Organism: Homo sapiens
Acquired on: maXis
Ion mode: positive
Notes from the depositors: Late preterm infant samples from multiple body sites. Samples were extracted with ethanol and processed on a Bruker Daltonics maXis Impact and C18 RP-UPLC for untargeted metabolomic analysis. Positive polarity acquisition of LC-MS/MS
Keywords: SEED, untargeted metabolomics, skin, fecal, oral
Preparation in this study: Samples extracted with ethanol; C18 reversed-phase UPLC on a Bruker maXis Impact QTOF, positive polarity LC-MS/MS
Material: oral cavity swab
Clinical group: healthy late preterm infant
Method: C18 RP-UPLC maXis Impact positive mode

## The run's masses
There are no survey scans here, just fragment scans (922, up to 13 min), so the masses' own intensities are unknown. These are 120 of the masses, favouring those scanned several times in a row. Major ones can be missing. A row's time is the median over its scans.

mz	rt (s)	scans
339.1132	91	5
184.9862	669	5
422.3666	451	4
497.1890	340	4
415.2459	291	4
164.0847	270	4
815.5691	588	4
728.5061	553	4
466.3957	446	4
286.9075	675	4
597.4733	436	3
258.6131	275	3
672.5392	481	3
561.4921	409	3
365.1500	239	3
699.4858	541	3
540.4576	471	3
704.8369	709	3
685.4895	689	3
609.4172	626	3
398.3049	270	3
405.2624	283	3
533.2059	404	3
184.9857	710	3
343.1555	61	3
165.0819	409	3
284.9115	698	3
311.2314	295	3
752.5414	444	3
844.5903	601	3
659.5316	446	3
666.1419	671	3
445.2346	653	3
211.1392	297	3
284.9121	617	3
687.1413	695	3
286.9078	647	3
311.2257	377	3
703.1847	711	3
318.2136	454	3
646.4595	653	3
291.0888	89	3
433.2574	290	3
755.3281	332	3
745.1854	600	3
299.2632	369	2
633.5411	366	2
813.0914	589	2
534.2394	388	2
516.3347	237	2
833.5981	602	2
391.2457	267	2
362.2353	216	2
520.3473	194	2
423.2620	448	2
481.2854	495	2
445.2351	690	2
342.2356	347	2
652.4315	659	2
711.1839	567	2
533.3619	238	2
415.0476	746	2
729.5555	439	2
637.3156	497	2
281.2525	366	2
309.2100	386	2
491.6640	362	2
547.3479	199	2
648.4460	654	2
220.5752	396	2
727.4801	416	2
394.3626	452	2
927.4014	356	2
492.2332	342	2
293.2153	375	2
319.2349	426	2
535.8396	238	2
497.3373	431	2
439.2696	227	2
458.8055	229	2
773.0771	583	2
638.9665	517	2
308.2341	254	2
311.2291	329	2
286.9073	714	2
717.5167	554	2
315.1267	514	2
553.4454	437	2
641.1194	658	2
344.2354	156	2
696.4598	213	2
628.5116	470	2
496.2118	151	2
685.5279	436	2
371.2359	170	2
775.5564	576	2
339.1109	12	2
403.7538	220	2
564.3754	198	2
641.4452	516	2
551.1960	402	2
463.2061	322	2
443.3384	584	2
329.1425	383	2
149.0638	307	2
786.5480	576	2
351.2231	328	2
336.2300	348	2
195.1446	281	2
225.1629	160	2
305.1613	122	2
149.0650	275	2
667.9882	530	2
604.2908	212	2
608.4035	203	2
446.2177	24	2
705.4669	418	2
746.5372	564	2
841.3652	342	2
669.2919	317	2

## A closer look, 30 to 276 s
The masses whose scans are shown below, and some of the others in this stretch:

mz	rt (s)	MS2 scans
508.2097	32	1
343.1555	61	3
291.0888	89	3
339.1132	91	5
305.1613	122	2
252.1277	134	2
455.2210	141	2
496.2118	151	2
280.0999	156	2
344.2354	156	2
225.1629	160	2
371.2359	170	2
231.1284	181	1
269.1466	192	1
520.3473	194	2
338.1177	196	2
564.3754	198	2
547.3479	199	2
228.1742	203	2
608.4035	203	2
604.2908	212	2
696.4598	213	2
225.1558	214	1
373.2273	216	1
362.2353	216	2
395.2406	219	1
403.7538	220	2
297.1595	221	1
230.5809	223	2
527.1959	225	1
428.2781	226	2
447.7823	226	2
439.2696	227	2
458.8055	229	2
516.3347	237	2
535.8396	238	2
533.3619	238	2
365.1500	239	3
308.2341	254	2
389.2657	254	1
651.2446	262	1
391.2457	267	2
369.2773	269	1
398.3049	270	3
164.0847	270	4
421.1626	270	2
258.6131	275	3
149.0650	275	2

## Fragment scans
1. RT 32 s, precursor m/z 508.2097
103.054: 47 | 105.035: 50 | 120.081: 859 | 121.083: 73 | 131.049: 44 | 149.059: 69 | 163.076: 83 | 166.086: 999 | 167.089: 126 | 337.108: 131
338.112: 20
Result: Ion formula probably C21H34NO13+. This ion alone may not settle the call. (p = 0.70).
Assigned peaks: 103.054 C8H7+ | 105.035 C7H5O+ | 120.081 C8H10N+ | 131.049 C9H7O+ | 149.059 C9H9O2+ | 163.076 C10H11O2+ | 166.086 C9H12NO2+

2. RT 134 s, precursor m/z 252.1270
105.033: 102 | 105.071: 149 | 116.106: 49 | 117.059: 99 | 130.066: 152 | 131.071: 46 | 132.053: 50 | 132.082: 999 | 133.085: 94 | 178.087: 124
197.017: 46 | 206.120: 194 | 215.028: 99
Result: Tentative formulas, best first: C10H22NO4S+ 0.39. Mass differences fit CH2O2 to 206.120.

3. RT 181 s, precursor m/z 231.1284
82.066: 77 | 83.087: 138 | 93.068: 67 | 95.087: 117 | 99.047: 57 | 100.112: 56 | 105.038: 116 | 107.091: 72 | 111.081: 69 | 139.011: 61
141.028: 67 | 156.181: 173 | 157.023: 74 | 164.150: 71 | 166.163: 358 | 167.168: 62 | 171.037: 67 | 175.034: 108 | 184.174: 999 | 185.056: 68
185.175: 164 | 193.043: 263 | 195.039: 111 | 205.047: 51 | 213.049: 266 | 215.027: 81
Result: Fragments with one fitting formula: 100.112 C6H14N+, 95.087 C7H11+, 83.087 C6H11+, 82.066 C5H8N+.

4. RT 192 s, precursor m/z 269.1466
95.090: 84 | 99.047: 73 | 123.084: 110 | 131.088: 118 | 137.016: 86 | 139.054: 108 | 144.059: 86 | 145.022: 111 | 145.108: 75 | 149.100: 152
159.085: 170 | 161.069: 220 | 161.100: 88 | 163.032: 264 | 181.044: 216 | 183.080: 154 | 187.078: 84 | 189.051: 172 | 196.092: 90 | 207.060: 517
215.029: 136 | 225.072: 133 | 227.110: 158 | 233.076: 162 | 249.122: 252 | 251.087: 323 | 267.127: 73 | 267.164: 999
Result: No confident match or formula.

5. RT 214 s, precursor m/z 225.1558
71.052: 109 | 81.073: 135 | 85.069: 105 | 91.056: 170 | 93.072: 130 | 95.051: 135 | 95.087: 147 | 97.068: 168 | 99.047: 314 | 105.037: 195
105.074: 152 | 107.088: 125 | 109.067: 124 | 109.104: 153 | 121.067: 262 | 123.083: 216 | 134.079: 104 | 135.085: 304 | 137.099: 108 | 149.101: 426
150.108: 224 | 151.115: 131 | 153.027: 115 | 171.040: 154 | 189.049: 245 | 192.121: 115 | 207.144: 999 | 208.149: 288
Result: Mass differences fit H2O to 207.144.

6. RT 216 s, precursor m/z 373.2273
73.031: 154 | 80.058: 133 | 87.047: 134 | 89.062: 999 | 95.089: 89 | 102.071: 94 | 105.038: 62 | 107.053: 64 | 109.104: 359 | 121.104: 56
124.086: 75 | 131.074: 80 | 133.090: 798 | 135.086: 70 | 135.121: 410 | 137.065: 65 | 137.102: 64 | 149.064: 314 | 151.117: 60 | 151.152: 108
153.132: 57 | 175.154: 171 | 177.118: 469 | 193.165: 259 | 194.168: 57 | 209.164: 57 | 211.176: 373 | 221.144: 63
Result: Ion formula probably C19H33O7+. Much of the strong signal is not assigned to this ion.

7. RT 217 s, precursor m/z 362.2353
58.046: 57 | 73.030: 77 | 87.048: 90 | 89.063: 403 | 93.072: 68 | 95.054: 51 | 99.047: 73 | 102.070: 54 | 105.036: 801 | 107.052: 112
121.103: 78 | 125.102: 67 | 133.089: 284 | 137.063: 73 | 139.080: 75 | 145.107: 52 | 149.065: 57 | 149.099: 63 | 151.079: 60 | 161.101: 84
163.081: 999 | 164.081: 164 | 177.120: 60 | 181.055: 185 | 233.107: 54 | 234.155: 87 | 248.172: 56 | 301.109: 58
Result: Fragments with one fitting formula: 121.103 C9H13+, 73.030 C3H5O2+.

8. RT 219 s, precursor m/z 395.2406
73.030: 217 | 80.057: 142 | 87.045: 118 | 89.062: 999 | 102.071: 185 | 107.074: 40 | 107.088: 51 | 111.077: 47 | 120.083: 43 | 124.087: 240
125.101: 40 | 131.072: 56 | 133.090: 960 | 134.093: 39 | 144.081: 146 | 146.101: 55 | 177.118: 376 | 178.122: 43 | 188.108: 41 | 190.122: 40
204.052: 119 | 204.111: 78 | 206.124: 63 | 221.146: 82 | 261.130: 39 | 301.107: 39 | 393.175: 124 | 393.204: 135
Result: Fragments with one fitting formula: 87.045 C4H7O2+, 73.030 C3H5O2+.

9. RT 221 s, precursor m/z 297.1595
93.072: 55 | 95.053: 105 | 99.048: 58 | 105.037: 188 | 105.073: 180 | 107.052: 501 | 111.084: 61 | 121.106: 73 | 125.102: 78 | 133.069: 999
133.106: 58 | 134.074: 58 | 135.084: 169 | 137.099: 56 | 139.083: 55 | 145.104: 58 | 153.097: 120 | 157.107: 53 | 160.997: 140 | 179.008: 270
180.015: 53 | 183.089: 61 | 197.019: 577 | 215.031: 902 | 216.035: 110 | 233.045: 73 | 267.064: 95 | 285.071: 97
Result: Ion formula probably C18H21N2O2+. A better scan would help confirm this. Much of the strong signal is not assigned to this ion.

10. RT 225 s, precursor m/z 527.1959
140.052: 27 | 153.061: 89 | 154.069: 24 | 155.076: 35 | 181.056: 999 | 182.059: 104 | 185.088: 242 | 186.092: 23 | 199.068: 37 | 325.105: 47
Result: Tentative formulas, best first: C25H37O8P2+ 0.20.

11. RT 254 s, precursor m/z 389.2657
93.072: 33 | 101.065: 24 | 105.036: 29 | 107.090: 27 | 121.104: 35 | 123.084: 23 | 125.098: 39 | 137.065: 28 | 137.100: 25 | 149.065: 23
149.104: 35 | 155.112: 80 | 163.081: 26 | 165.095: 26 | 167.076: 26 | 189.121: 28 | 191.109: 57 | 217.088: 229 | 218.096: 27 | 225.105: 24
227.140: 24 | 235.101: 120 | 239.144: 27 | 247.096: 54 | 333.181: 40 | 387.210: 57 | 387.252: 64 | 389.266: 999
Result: The ion is C24H37O4+. A better scan would help confirm this.

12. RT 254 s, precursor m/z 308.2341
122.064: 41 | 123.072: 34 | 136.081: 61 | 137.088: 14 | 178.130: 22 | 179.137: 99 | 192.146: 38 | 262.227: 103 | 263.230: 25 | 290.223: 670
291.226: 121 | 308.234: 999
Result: Tentative formulas, best first: C17H30N3O2+ 0.57. The first would be C17H29N3O2 as [M+H]+. Under C17H30N3O2+: assigned ions: 290.223 C17H28N3O+, 262.227 C16H28N3+. Mass differences fit H2O to 290.223, CH2O2 to 262.227.

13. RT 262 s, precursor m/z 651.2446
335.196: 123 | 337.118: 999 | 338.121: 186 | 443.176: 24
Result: Ion formula probably C34H36N4NaO8+. (p = 0.64)

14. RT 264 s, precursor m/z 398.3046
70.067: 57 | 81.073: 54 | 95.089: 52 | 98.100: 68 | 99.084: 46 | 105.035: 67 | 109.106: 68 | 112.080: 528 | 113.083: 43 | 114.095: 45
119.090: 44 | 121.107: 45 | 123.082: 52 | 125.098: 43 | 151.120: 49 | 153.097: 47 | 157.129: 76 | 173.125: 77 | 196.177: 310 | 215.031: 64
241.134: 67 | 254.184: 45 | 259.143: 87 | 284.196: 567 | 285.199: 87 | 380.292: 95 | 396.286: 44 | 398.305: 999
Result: Mass differences fit H2O to 380.292. Fragments with one fitting formula: 123.082 C8H11O+.

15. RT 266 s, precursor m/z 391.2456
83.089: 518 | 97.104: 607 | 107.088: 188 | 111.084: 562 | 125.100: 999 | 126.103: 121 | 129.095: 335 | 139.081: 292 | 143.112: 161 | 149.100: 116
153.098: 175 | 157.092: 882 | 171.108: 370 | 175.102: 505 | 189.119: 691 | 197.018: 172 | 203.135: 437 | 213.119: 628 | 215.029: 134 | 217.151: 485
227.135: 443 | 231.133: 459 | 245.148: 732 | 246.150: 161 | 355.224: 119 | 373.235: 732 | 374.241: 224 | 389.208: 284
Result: Ion formula probably C21H36NaO5+. This ion alone may not settle the call. Much of the strong signal is not assigned to this ion.

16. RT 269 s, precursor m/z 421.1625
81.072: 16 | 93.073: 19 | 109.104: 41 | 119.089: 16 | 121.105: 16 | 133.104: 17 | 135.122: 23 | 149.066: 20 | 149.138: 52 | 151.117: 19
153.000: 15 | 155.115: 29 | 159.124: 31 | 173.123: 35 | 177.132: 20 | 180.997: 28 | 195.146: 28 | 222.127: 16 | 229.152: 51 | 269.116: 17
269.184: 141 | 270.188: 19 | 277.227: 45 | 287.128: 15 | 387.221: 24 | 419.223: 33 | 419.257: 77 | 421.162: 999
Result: Ion formula probably C23H26NaO6+. This ion alone may not settle the call.

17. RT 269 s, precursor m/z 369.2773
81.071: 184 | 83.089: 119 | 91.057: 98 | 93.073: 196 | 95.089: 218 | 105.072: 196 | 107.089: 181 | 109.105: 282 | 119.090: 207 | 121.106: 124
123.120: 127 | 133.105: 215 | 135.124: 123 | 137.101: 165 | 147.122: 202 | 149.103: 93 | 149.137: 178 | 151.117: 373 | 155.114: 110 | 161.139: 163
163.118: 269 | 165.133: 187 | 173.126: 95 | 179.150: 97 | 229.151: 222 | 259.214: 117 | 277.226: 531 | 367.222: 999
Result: Fragments with one fitting formula: 161.139 C6H17N4O+, 81.071 C6H9+.

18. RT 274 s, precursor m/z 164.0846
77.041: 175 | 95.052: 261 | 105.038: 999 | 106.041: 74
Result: Tentative formulas, best first: C5H14N3OS+ 0.13.

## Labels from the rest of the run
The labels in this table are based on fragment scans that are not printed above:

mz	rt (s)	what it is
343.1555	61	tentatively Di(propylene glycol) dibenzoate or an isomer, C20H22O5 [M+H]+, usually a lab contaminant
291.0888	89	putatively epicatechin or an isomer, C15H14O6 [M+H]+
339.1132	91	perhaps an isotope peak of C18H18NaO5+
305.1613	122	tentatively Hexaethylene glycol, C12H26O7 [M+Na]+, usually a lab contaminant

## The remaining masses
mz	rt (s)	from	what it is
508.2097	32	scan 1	tentatively C21H34NO13+
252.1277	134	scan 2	unlabelled
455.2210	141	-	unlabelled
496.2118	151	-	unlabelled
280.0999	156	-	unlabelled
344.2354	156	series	likely a PEG-type polymer or detergent, one of a series with steps of C2H4O
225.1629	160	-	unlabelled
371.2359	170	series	likely a PEG-type polymer or detergent, one of a series with steps of C2H4O
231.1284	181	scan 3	unlabelled
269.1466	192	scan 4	unlabelled
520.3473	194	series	likely a PEG-type polymer or detergent, one of a series with steps of C2H4O
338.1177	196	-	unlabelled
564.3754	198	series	likely a PEG-type polymer or detergent, one of a series with steps of C2H4O
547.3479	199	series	likely a PEG-type polymer or detergent, one of a series with steps of C2H4O
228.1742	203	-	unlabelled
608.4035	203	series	likely a PEG-type polymer or detergent, one of a series with steps of C2H4O
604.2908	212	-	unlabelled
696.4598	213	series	likely a PEG-type polymer or detergent, one of a series with steps of C2H4O
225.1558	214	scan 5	unlabelled
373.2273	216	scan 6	tentatively C19H33O7+ (the spectrum may be mixed)
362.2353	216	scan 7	unlabelled
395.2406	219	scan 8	unlabelled
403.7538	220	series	likely a PEG-type polymer or detergent, one of a series with steps of C2H4O
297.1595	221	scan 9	tentatively C18H21N2O2+ (the spectrum may be mixed)
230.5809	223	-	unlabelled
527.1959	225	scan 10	unlabelled
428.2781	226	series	likely a PEG-type polymer or detergent, one of a series with steps of C2H4O
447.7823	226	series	likely a PEG-type polymer or detergent, one of a series with steps of C2H4O
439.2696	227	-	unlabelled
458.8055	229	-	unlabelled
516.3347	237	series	likely a PEG-type polymer or detergent, one of a series with steps of C2H4O
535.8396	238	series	likely a PEG-type polymer or detergent, one of a series with steps of C2H4O
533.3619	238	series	likely a PEG-type polymer or detergent, one of a series with steps of C2H4O
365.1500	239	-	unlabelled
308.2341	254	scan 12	unlabelled
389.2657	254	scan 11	probably C24H37O4+
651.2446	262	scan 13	tentatively C34H36N4NaO8+
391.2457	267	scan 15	tentatively C21H36NaO5+ (the spectrum may be mixed)
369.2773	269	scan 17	unlabelled
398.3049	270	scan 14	unlabelled
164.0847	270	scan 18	unlabelled
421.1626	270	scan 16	tentatively C23H26NaO6+
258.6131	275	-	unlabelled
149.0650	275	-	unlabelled